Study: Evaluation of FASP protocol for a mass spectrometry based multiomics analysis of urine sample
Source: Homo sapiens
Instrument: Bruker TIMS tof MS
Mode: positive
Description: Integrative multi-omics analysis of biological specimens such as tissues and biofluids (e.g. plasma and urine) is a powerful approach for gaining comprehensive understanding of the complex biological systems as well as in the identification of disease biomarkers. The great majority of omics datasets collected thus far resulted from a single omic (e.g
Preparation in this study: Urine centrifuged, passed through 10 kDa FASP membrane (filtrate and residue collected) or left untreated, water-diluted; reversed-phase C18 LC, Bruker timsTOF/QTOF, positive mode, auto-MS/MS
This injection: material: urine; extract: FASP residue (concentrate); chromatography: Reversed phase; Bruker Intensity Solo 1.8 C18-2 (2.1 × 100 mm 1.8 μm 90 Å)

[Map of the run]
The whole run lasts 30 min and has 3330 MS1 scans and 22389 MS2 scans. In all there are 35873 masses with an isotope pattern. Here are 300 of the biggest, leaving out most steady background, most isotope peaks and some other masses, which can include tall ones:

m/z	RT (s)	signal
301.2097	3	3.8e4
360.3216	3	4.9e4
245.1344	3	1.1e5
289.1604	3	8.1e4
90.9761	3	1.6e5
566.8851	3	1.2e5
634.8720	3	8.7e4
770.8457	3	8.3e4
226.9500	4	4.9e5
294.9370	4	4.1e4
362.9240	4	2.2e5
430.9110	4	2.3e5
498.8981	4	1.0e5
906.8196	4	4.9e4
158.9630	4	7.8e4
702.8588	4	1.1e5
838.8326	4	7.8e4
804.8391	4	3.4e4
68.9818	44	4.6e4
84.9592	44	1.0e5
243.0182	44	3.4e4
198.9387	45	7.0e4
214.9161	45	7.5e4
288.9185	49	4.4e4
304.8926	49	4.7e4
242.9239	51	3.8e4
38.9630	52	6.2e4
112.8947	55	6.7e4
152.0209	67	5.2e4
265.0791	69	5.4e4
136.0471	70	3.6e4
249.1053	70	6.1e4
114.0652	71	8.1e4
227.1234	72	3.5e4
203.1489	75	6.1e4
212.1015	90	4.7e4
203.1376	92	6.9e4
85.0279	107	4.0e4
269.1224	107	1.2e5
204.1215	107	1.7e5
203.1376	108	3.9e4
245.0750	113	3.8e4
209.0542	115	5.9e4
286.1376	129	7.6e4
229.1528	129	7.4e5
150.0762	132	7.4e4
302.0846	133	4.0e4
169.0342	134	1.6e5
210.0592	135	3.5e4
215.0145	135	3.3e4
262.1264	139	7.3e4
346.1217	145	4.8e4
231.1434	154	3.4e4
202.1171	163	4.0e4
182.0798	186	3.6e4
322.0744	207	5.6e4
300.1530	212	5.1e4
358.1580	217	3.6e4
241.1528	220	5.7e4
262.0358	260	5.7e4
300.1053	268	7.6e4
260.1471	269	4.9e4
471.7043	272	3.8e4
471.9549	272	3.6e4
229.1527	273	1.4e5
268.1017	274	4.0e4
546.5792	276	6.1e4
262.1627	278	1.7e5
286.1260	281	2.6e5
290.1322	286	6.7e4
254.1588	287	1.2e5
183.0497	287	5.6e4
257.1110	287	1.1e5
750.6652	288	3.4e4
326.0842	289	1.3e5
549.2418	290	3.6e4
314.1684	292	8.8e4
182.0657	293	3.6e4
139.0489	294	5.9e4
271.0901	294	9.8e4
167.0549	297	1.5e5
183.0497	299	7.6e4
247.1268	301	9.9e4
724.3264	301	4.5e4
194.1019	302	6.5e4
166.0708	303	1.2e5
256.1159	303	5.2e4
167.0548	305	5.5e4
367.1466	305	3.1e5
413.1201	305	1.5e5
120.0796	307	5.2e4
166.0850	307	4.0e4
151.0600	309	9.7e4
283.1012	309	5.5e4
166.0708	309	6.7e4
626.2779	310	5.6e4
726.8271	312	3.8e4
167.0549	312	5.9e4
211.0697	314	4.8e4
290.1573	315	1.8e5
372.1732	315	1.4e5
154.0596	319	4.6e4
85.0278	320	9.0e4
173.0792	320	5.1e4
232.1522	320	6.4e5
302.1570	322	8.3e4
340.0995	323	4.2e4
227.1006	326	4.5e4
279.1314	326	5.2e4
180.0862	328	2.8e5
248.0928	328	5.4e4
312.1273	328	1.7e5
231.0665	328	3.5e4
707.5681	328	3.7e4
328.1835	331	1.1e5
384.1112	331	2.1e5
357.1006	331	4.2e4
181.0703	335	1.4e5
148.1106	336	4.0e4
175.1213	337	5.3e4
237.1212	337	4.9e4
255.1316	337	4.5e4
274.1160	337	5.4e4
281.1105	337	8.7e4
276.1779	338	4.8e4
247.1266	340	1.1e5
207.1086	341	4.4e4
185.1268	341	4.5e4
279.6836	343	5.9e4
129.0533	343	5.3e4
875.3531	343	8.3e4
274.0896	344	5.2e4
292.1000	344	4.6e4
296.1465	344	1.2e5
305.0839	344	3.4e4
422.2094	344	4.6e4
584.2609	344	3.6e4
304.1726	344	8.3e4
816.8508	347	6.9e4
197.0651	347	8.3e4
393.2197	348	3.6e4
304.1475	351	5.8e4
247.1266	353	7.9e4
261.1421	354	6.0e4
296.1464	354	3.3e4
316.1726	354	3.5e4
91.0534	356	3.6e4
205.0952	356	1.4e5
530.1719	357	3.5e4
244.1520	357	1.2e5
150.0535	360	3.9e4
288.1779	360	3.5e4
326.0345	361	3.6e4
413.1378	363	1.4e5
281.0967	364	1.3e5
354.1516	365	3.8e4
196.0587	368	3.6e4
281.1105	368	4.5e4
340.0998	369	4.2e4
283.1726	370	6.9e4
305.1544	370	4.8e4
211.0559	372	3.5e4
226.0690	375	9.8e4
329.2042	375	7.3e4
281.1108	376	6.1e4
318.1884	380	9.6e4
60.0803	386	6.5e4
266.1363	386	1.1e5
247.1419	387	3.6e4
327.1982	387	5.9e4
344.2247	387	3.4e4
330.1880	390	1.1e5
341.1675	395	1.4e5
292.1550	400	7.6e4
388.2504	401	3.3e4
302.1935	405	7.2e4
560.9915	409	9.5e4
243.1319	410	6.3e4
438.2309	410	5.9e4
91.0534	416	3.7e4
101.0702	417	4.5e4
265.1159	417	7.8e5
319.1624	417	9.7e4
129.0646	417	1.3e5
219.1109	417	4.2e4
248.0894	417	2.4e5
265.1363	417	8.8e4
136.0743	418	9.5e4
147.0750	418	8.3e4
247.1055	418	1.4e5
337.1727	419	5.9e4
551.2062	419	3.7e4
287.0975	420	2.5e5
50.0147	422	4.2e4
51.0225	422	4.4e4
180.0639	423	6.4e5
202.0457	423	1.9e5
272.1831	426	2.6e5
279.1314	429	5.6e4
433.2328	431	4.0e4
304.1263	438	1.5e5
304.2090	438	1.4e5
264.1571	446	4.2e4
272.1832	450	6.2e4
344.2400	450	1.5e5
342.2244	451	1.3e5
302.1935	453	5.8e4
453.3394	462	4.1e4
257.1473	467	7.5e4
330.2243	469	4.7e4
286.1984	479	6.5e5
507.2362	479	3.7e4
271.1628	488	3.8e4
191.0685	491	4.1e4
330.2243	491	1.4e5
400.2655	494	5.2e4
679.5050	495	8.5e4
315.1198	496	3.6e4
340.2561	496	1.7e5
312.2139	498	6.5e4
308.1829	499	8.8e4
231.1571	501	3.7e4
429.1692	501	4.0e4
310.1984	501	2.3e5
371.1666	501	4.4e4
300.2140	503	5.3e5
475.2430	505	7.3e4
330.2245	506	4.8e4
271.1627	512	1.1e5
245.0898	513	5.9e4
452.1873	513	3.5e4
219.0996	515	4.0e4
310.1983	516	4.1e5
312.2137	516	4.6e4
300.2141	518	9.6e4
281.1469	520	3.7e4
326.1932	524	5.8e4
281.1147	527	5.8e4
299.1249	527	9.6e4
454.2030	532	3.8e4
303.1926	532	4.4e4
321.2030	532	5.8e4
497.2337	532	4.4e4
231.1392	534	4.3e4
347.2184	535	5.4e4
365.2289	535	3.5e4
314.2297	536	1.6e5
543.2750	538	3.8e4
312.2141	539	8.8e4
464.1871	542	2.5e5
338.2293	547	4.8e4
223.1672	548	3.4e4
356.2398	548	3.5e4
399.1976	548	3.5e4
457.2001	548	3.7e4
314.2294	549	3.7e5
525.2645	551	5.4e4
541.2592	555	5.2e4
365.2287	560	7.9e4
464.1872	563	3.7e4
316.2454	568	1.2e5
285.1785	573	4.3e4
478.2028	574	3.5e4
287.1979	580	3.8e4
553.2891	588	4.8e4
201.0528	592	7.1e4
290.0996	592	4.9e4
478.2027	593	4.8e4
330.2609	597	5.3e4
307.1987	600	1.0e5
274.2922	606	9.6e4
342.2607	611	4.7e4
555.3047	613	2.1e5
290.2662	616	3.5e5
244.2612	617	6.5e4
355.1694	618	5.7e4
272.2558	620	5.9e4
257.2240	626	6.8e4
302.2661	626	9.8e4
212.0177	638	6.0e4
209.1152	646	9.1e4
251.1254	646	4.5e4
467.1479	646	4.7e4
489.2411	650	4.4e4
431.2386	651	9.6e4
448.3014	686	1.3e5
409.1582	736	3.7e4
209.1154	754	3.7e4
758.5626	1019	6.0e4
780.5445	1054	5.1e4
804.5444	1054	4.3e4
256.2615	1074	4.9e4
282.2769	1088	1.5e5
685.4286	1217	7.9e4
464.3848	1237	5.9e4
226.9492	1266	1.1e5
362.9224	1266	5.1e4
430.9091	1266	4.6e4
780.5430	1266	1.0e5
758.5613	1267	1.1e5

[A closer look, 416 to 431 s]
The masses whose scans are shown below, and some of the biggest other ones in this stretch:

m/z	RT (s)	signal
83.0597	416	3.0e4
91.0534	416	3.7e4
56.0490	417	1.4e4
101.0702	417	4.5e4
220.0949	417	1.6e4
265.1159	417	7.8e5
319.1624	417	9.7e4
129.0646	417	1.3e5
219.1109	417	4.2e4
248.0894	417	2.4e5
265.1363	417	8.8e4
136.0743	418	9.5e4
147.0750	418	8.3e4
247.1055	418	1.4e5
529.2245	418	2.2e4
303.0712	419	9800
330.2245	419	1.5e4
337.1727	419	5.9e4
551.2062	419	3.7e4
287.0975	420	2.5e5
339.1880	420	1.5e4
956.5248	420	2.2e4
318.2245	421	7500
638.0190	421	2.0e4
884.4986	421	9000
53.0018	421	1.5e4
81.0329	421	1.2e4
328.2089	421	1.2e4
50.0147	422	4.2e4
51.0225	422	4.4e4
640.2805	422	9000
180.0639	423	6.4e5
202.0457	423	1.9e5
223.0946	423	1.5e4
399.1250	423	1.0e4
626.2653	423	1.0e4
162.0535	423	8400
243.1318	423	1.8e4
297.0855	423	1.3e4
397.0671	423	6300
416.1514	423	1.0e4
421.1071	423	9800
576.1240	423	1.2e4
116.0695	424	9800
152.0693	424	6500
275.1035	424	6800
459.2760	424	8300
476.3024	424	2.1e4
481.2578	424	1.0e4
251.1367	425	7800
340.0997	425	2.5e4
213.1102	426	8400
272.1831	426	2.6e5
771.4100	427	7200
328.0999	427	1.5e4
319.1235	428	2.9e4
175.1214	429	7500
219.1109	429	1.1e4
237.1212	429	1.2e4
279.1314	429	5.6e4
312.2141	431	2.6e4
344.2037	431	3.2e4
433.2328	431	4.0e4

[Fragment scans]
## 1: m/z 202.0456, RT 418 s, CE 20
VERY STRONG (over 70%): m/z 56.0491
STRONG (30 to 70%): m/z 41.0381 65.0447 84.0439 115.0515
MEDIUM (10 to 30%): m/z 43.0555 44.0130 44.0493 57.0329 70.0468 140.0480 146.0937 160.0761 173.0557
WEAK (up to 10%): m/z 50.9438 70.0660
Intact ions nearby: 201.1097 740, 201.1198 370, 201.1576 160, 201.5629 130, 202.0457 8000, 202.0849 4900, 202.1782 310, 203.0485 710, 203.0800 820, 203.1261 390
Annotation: [M+Na]+ of C9H9NO3; a weak lead is Hippuric acid, O=C(O)CNC(=O)c1ccccc1 or something close to it. Class: Benzene and substituted derivatives. This ion alone may not settle the call.
Peak assignments: 84.0439 C4H6NO+ (loss of C5H3NaO2); 57.0329 C3H5O+ (loss of C6H4NNaO2); 56.0491 C3H6N+ (loss of C6H3NaO3); 44.0493 C2H6N+ (loss of C7H3NaO3); 44.0130 CH2NO+ (loss of C8H7NaO2); 41.0381 C3H5+ (loss of C6H4NNaO3)

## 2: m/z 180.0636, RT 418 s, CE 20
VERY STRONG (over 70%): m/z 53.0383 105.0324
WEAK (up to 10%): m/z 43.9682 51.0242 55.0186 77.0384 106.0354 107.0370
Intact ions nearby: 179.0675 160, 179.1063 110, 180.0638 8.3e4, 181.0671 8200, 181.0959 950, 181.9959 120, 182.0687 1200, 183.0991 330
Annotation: Elutes with scan 1, and the two masses fit one molecule, C9H9NO3, as [M+Na]+ there and [M+H]+ here. That would make the ion C9H10NO3+.
Peak assignments: 105.0324 C7H5O+ (loss of C2H5NO2); 53.0383 C4H5+ (loss of C5H5NO3)

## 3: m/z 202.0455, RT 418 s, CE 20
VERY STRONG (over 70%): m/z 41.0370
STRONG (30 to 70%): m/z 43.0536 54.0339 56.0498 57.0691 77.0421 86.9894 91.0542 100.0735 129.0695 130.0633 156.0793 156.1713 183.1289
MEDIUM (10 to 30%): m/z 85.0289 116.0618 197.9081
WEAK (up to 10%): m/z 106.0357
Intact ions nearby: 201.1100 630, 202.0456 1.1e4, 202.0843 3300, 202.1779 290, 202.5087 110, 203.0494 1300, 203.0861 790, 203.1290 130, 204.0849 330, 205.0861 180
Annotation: The ion is C9H9NNaO3+. This ion alone may not settle the call. Much of the strong signal is not assigned to this ion.

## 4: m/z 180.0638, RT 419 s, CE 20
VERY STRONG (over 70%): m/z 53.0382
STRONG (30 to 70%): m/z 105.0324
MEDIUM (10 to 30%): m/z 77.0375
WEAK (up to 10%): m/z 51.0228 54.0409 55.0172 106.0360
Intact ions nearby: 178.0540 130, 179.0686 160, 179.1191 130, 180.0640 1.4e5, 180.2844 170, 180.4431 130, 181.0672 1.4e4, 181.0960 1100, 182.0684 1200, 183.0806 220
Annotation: Elutes with scan 1, and the two masses fit one molecule, C9H9NO3, as [M+Na]+ there and [M+H]+ here. The ion is then C9H10NO3+.
Peak assignments: 105.0324 C7H5O+ (loss of C2H5NO2); 77.0375 C6H5+ (loss of C3H5NO3); 53.0382 C4H5+ (loss of C5H5NO3); 51.0228 C4H3+ (loss of C5H7NO3)

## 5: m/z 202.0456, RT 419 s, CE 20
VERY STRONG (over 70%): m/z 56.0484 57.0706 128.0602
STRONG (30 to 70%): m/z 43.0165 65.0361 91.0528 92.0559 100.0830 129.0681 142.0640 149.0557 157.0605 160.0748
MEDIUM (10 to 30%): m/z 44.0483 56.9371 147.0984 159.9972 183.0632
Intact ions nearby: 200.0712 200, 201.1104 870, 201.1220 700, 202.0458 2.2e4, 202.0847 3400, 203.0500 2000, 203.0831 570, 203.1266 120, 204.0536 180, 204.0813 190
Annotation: The ion is C9H9NNaO3+. This ion alone may not settle the call.

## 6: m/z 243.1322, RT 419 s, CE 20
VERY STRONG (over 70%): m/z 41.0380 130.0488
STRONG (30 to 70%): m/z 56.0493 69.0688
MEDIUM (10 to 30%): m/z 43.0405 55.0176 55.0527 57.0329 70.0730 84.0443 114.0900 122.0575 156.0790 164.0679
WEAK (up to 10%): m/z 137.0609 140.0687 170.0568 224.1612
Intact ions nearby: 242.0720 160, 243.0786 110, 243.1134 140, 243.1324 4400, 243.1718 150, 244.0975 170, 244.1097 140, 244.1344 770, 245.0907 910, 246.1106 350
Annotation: Tentative composition C11H19N2O4+. Class: Carboxylic acids and derivatives.
Peak assignments: 140.0687 C7H10NO2+ (loss of C4H9NO2); 130.0488 C5H8NO3+ (loss of C6H11NO); 114.0900 C6H12NO+ (loss of C5H7NO3); 84.0443 C4H6NO+ (loss of C7H13NO3); 69.0688 C5H9+ (loss of C6H10N2O4); 57.0329 C3H5O+ (loss of C8H14N2O3); 56.0493 C3H6N+ (loss of C8H13NO4); 55.0176 C3H3O+ (loss of C8H16N2O3); 41.0380 C3H5+

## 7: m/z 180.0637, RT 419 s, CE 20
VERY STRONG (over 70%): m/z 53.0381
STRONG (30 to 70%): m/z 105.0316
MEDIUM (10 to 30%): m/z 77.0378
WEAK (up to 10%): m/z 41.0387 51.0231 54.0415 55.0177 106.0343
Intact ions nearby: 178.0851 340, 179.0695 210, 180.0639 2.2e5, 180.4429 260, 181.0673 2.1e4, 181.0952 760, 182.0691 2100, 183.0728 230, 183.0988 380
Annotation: Comes out with scan 1, and the two masses fit one molecule, C9H9NO3, as [M+Na]+ there and [M+H]+ here. That would make the ion C9H10NO3+.
Peak assignments: 77.0378 C6H5+ (loss of C3H5NO3); 55.0177 C3H3O+ (loss of C6H7NO2); 53.0381 C4H5+ (loss of C5H5NO3)

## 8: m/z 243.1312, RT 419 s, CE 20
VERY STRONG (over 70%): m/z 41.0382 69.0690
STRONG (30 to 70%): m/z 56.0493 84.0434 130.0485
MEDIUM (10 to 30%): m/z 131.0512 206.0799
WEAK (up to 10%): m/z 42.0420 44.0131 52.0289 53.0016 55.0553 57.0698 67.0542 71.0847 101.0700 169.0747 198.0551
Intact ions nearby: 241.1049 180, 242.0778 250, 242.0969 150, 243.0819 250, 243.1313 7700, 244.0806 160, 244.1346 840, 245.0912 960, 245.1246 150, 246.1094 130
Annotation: Likely formula C11H18N2O4 ([M+H]+, ion C11H19N2O4+). Class: Carboxylic acids and derivatives.
Peak assignments: 130.0485 C5H8NO3+ (loss of C6H11NO); 101.0700 C4H9N2O+ (loss of C7H10O3); 84.0434 C4H6NO+ (loss of C7H13NO3); 71.0847 C5H11+ (loss of C6H8N2O4); 69.0690 C5H9+ (loss of C6H10N2O4); 67.0542 C5H7+ (loss of C6H12N2O4); 57.0698 C4H9+ (loss of C7H10N2O4); 56.0493 C3H6N+ (loss of C8H13NO4); 53.0016 C3HO+ (loss of C8H18N2O3); 44.0131 CH2NO+ (loss of C10H17NO3); 41.0382 C3H5+

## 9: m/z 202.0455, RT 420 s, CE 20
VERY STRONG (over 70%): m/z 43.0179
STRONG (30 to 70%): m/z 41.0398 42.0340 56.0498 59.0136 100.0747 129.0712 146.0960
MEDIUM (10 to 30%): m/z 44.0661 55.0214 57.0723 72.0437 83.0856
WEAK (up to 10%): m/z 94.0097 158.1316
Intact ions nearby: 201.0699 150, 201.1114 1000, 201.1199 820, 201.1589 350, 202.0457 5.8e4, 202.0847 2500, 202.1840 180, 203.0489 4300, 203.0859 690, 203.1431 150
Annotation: The ion is C9H9NNaO3+. This ion alone may not settle the call.

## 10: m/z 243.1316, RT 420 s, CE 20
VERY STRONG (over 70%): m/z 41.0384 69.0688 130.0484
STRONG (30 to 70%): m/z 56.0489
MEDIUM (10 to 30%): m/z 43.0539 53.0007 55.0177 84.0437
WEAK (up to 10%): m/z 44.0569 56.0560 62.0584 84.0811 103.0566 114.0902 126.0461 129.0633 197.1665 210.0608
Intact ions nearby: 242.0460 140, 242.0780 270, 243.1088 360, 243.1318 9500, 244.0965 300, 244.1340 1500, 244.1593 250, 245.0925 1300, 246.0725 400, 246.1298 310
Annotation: Likely formula C11H18N2O4 ([M+H]+, ion C11H19N2O4+). Class: Carboxylic acids and derivatives.
Peak assignments: 130.0484 C5H8NO3+ (loss of C6H11NO); 114.0902 C6H12NO+ (loss of C5H7NO3); 84.0811 C5H10N+ (loss of C6H9NO4); 84.0437 C4H6NO+ (loss of C7H13NO3); 69.0688 C5H9+ (loss of C6H10N2O4); 56.0489 C3H6N+ (loss of C8H13NO4); 55.0177 C3H3O+ (loss of C8H16N2O3); 43.0539 C3H7+; 41.0384 C3H5+

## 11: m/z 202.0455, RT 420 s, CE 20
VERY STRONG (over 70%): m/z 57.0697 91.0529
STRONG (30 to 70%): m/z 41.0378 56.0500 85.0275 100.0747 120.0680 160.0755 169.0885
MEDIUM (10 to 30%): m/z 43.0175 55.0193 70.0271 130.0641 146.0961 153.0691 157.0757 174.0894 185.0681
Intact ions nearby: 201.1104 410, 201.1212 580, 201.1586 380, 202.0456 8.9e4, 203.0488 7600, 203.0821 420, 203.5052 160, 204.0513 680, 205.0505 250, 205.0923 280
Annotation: The ion is C9H9NNaO3+. This ion alone may not settle the call.

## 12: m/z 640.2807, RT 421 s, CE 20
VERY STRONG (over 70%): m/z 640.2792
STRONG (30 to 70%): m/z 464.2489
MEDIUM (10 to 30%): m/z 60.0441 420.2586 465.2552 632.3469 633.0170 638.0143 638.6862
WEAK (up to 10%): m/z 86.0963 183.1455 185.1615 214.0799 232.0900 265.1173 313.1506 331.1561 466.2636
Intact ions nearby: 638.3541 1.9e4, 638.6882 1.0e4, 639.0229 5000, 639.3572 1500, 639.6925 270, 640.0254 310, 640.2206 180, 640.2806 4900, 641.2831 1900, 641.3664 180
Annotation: Tentative composition C33H42N3O10+.
Peak assignments: 640.2792 C33H42N3O10+ (precursor); 464.2489 C24H36N2O7+•; 420.2586 C23H36N2O5+•; 313.1506 C15H23NO6+•; 265.1173 C13H17N2O4+; 214.0799 C8H12N3O4+; 86.0963 C5H12N+; 60.0441 C2H6NO+

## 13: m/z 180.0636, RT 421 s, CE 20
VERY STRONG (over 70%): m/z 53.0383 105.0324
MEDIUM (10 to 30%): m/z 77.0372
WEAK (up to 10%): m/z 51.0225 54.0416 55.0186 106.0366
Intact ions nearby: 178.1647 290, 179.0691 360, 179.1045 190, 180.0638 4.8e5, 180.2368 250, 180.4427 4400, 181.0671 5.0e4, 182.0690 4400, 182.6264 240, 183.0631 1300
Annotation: Appears at about the same time as scan 1, and the two masses fit one molecule, C9H9NO3, as [M+Na]+ there and [M+H]+ here. The ion is then C9H10NO3+.
Peak assignments: 105.0324 C7H5O+ (loss of C2H5NO2); 77.0372 C6H5+ (loss of C3H5NO3); 53.0383 C4H5+ (loss of C5H5NO3)

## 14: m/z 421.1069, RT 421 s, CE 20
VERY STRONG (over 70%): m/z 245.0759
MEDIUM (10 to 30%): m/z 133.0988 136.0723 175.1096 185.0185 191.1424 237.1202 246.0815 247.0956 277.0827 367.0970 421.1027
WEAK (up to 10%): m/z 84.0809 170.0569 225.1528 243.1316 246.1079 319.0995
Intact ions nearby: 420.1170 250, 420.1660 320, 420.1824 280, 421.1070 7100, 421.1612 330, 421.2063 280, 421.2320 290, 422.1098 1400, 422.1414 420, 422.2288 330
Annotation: Likely formula C18H22O10 ([M+Na]+, ion C18H22NaO10+). This ion alone may not settle the call.
Peak assignments: 421.1027 C18H22NaO10+ (precursor); 367.0970 C15H20NaO9+ (loss of C3H2O); 319.0995 C13H19O9+ (loss of C5H3NaO); 247.0956 C14H15O4+ (loss of C4H7NaO6); 245.0759 C12H14NaO4+ (loss of C6H8O6); 191.1424 C13H19O+; 175.1096 C12H15O+

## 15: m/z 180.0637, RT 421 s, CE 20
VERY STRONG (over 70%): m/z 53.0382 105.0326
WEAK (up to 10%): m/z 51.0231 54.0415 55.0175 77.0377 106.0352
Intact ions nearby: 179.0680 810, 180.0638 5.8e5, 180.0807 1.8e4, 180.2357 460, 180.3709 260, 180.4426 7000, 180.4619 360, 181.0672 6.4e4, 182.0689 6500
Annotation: Elutes with scan 1, and together they fit one molecule, C9H9NO3, as [M+Na]+ there and [M+H]+ here. That would make the ion C9H10NO3+.
Peak assignments: 105.0326 C7H5O+ (loss of C2H5NO2); 77.0377 C6H5+ (loss of C3H5NO3); 55.0175 C3H3O+ (loss of C6H7NO2); 53.0382 C4H5+ (loss of C5H5NO3); 51.0231 C4H3+ (loss of C5H7NO3)

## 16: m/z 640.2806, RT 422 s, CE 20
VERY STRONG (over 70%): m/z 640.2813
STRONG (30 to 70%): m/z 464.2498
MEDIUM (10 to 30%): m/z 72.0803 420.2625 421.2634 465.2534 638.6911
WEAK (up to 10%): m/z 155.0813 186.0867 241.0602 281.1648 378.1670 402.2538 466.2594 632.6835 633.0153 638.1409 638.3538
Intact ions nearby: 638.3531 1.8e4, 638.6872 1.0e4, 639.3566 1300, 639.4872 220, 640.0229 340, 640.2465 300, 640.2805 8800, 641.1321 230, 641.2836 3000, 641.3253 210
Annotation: Neutral losses: C6H8O6 to 464.2498. Low-mass fragments fit 72.0803 C4H10N+.

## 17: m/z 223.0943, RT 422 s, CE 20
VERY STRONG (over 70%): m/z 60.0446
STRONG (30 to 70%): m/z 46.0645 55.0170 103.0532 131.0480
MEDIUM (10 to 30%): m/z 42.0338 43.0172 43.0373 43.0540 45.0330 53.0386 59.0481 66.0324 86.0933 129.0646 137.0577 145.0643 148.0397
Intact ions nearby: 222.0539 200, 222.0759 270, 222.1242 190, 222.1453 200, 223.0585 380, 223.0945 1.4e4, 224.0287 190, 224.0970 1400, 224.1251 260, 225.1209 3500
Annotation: Tentative composition C12H15O4+. Possibly formed in the source.

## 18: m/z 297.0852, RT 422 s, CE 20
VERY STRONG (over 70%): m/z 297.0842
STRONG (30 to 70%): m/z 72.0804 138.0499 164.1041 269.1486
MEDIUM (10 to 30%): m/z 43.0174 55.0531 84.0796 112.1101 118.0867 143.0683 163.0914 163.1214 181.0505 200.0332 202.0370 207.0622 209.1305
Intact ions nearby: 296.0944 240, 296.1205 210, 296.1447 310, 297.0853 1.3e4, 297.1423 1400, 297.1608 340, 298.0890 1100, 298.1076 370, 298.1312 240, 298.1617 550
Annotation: Low-mass fragments fit 72.0804 C4H10N+, 43.0174 C2H3O+.

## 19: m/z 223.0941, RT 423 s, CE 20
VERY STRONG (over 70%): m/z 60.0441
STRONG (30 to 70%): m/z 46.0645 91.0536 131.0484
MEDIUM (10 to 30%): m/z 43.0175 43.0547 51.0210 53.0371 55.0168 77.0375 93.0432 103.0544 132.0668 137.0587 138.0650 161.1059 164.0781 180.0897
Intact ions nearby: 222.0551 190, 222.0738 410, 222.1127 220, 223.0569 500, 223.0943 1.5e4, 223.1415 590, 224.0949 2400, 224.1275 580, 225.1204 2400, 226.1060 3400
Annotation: Tentative composition C12H15O4+. Possibly formed in the source. Much of the strong signal is not assigned to this ion.

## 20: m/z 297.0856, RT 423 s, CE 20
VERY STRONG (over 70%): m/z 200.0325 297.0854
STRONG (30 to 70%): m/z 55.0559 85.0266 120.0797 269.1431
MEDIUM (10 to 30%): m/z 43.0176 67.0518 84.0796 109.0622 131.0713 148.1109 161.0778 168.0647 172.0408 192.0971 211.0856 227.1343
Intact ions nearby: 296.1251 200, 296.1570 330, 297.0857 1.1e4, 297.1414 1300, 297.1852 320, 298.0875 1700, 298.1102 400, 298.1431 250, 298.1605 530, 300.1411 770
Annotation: Neutral losses: C3H2O3 to 211.0856. Low-mass fragments fit 168.0647 C8H10NO3+, 43.0176 C2H3O+.

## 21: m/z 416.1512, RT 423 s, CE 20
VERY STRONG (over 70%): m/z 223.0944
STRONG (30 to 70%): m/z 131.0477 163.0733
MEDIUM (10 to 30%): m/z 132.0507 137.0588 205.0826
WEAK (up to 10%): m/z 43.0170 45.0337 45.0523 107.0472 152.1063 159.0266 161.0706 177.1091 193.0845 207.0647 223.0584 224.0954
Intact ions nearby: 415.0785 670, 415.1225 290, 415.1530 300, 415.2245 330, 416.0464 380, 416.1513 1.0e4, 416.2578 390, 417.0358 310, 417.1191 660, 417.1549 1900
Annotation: Appears at about the same time as scan 14, and the two masses fit one molecule, C18H22O10, as [M+Na]+ there and [M+NH4]+ here. Without that clue: Low-mass fragments fit 137.0588 C8H9O2+, 131.0477 C9H7O+, 43.0170 C2H3O+.

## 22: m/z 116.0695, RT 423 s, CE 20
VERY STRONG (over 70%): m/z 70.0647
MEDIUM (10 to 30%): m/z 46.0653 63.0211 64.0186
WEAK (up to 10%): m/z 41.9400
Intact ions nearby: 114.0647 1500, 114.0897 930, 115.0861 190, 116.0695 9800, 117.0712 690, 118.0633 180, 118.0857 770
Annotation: Likely formula C5H9NO2 ([M+H]+, ion C5H10NO2+). Class: Carboxylic acids and derivatives.
Chance of each structure for C5H9NO2 [M+H]+: Proline, O=C(O)C1CCCN1: 0.13; Allylglycine, C=CCC(N)C(=O)O: 0.04; none of these: 0.83
Peak assignments: 70.0647 C4H8N+ (loss of CH2O2); 64.0186 C4H2N+; 46.0653 C2H8N+ (loss of C3H2O2)

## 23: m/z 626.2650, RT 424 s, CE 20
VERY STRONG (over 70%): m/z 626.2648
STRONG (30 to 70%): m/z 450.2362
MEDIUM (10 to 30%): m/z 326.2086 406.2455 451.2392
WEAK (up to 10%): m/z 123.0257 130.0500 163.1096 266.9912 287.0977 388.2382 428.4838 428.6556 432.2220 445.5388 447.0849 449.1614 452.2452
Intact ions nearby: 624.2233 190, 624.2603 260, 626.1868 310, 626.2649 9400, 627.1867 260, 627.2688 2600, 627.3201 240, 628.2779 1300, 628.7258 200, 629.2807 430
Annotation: Neutral losses: C6H8O6 to 450.2362.

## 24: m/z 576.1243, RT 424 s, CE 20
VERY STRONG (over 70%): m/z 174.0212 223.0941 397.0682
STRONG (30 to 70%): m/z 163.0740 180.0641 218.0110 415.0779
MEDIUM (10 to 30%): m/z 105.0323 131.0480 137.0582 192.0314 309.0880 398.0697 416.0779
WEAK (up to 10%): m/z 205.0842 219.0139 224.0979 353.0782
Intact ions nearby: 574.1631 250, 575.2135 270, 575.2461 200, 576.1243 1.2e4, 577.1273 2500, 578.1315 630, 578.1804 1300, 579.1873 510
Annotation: Low-mass fragments fit 105.0323 C7H5O+.

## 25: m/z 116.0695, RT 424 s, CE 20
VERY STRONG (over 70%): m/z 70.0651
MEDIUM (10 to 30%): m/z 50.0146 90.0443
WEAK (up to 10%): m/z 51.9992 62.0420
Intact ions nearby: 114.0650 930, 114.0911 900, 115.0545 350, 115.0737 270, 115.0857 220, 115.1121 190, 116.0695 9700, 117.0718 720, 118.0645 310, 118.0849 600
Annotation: Likely formula C5H9NO2 ([M+H]+, ion C5H10NO2+). Class: Carboxylic acids and derivatives.
Chance of each structure for C5H9NO2 [M+H]+: Proline, O=C(O)C1CCCN1: 0.26; Allylglycine, C=CCC(N)C(=O)O: 0.05; none of these: 0.69
Peak assignments: 70.0651 C4H8N+ (loss of CH2O2); 50.0146 C4H2+•

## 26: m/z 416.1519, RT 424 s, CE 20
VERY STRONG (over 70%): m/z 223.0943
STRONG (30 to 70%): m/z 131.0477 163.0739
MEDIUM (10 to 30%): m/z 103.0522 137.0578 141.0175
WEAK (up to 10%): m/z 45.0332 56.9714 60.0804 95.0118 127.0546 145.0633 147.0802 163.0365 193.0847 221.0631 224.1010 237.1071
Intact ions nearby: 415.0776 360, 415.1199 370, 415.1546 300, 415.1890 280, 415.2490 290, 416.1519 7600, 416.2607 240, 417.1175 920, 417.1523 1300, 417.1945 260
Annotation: Elutes with scan 14, and together they fit one molecule, C18H22O10, as [M+Na]+ there and [M+NH4]+ here. The ion is then C18H26NO10+.
Chance of each structure for C18H22O10 [M+NH4]+: COc1cc(CC2CCC(=O)O2)ccc1OC1OC(C(=O)O)C(O)C(O)C1O: 0.22; COc1ccc(CC2CCC(=O)O2)cc1OC1OC(C(=O)O)C(O)C(O)C1O: 0.07; none of these: 0.71
Peak assignments: 223.0943 C12H15O4+ (loss of C6H11NO6); 221.0631 C8H13O7+ (loss of C10H13NO3); 193.0847 C11H13O3+; 163.0739 C10H11O2+; 147.0802 C10H11O+; 145.0633 C10H9O+; 141.0175 C6H5O4+; 137.0578 C8H9O2+; 131.0477 C9H7O+; 95.0118 C5H3O2+; 45.0332 C2H5O+

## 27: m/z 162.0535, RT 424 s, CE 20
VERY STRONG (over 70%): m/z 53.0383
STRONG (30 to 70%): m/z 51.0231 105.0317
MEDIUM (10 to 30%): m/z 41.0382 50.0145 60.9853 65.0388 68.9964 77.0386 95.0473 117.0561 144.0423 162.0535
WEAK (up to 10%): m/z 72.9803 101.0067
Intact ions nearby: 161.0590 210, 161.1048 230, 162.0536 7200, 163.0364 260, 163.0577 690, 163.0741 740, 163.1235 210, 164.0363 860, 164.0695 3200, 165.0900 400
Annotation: Tentative composition C9H8NO2+.
Peak assignments: 162.0535 C9H8NO2+ (precursor); 117.0561 C8H7N+•; 77.0386 C6H5+ (loss of C3H3NO2); 68.9964 C3HO2+ (loss of C6H7N); 65.0388 C5H5+ (loss of C4H3NO2); 53.0383 C4H5+ (loss of C5H3NO2); 51.0231 C4H3+ (loss of C5H5NO2); 50.0145 C4H2+•; 41.0382 C3H5+ (loss of C6H3NO2)

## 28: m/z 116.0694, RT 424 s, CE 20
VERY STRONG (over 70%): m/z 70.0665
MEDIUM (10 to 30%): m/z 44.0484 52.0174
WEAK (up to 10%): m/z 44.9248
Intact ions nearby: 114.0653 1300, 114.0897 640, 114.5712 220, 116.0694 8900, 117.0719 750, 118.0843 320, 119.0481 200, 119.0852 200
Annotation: Likely formula C5H9NO2 ([M+H]+, ion C5H10NO2+).

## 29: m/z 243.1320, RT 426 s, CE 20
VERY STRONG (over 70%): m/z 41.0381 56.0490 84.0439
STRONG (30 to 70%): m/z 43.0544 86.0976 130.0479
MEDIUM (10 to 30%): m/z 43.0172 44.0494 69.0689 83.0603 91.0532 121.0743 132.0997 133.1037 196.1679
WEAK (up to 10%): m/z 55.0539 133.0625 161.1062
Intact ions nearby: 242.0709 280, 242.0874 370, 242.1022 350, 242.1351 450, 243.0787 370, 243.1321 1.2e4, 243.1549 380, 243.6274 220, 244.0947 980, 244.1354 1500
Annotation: Tentative composition C11H19N2O4+. Class: Carboxylic acids and derivatives.
Peak assignments: 161.1062 C10H13N2+; 130.0479 C5H8NO3+ (loss of C6H11NO); 121.0743 C7H9N2+ (loss of C4H10O4); 91.0532 C7H7+ (loss of C4H12N2O4); 84.0439 C4H6NO+ (loss of C7H13NO3); 83.0603 C4H7N2+ (loss of C7H12O4); 69.0689 C5H9+ (loss of C6H10N2O4); 56.0490 C3H6N+ (loss of C8H13NO4); 55.0539 C4H7+ (loss of C7H12N2O4); 44.0494 C2H6N+ (loss of C9H13NO4); 43.0544 C3H7+; 43.0172 C2H3O+; 41.0381 C3H5+

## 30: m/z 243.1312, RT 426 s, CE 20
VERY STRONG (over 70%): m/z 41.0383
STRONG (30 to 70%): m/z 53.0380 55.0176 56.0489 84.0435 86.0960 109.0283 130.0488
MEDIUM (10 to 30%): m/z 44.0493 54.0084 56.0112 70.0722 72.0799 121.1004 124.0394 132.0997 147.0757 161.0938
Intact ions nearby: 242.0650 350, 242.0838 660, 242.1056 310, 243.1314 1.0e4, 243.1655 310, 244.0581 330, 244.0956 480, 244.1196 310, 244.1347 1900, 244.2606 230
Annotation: Tentative composition C11H19N2O4+. Class: Carboxylic acids and derivatives.
Peak assignments: 147.0757 C5H11N2O3+ (loss of C6H8O); 130.0488 C5H8NO3+ (loss of C6H11NO); 124.0394 C6H6NO2+ (loss of C5H13NO2); 121.1004 C9H13+ (loss of C2H6N2O4); 109.0283 C6H5O2+ (loss of C5H14N2O2); 86.0960 C5H12N+ (loss of C6H7NO4); 84.0435 C4H6NO+ (loss of C7H13NO3); 72.0799 C4H10N+ (loss of C7H9NO4); 56.0489 C3H6N+ (loss of C8H13NO4); 55.0176 C3H3O+ (loss of C8H16N2O3); 53.0380 C4H5+ (loss of C7H14N2O4); 44.0493 C2H6N+ (loss of C9H13NO4); 41.0383 C3H5+

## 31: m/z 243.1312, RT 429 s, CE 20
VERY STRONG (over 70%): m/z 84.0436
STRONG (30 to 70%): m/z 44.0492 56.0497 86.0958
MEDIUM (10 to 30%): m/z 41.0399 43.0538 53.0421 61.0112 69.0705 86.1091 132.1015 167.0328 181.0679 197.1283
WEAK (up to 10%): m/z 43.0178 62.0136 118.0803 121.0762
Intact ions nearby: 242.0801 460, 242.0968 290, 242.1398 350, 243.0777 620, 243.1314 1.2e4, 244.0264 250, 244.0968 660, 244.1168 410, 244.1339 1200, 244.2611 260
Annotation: Tentative composition C11H19N2O4+. Class: Carboxylic acids and derivatives.
Peak assignments: 132.1015 C6H14NO2+ (loss of C5H5NO2); 86.0958 C5H12N+ (loss of C6H7NO4); 84.0436 C4H6NO+ (loss of C7H13NO3); 56.0497 C3H6N+ (loss of C8H13NO4); 44.0492 C2H6N+ (loss of C9H13NO4); 43.0538 C3H7+; 43.0178 C2H3O+

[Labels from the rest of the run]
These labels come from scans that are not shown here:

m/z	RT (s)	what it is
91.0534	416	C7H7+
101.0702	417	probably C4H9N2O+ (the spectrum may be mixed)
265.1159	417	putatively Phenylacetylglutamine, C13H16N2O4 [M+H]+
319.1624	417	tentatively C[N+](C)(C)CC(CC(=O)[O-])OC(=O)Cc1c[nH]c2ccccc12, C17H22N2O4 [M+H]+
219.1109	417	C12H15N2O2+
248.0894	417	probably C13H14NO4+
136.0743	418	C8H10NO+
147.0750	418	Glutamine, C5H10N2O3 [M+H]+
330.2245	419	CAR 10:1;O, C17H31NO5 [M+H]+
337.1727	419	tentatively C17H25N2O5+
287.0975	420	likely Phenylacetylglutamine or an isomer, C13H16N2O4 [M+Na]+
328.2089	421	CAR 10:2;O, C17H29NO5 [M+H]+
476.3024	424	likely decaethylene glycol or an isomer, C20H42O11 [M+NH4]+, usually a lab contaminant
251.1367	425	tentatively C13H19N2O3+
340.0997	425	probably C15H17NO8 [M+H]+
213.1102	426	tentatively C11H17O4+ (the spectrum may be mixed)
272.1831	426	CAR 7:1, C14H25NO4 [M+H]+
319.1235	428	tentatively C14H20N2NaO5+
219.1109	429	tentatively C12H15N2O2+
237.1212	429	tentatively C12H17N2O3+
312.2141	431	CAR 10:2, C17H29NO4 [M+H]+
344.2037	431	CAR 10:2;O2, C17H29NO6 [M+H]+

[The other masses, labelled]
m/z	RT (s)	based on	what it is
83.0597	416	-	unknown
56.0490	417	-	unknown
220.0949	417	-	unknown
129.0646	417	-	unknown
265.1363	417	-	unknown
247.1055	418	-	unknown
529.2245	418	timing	probably [2M+H]+ of the molecule that gives 265.1159 (putatively Phenylacetylglutamine)
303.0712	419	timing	probably [M+K]+ of the molecule that gives 265.1159 (putatively Phenylacetylglutamine)
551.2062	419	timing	probably [2M+Na]+ of the molecule that gives 265.1159 (putatively Phenylacetylglutamine)
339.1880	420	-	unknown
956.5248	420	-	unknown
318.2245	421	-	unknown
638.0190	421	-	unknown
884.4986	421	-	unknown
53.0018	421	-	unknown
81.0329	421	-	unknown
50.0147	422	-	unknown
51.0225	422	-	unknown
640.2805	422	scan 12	tentatively C33H42N3O10+
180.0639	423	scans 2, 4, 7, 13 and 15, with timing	probably [M+H]+ of the molecule that gives 202.0457 (tentatively Hippuric acid or an isomer)
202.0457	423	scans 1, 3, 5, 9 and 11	tentatively Hippuric acid or an isomer, C9H9NO3 [M+Na]+
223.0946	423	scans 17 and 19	tentatively C12H15O4+
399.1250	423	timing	probably [M+H]+ of the molecule that gives 416.1514 (C18H22O10)
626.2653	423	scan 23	unknown
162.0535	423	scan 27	tentatively C9H8NO2+
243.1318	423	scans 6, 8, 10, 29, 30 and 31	probably C11H18N2O4 [M+H]+
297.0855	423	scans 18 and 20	unknown
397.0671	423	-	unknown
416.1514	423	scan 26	probably C18H22O10 [M+NH4]+
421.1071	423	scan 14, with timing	probably [M+Na]+ of the molecule that gives 416.1514 (C18H22O10)
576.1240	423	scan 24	unknown
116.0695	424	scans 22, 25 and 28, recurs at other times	probably C5H9NO2 [M+H]+ (perhaps background, or a peak's tail)
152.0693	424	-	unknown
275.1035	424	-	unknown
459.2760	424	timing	probably [M+H]+ of the molecule that gives 476.3024 (likely decaethylene glycol or an isomer), usually a lab contaminant
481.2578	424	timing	probably [M+Na]+ of the molecule that gives 476.3024 (likely decaethylene glycol or an isomer), usually a lab contaminant
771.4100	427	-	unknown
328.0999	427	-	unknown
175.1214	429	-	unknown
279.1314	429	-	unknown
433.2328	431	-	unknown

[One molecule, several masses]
- At 417 s, 4 masses probably come from one molecule, putatively Phenylacetylglutamine (C13H16N2O4): 265.1159 [M+H]+, 303.0712 [M+K]+, 529.2245 [2M+H]+ and 551.2062 [2M+Na]+.
- At 423 s, 2 masses probably come from one molecule, tentatively Hippuric acid or an isomer (C9H9NO3): 202.0457 [M+Na]+ and 180.0639 [M+H]+.
- At 423 s, 3 masses probably come from one molecule, C18H22O10: 416.1514 [M+NH4]+, 399.1250 [M+H]+ and 421.1071 [M+Na]+.
- At 424 s, 3 masses probably come from one molecule, likely decaethylene glycol or an isomer (C20H42O11), usually a lab contaminant: 476.3024 [M+NH4]+, 459.2760 [M+H]+ and 481.2578 [M+Na]+.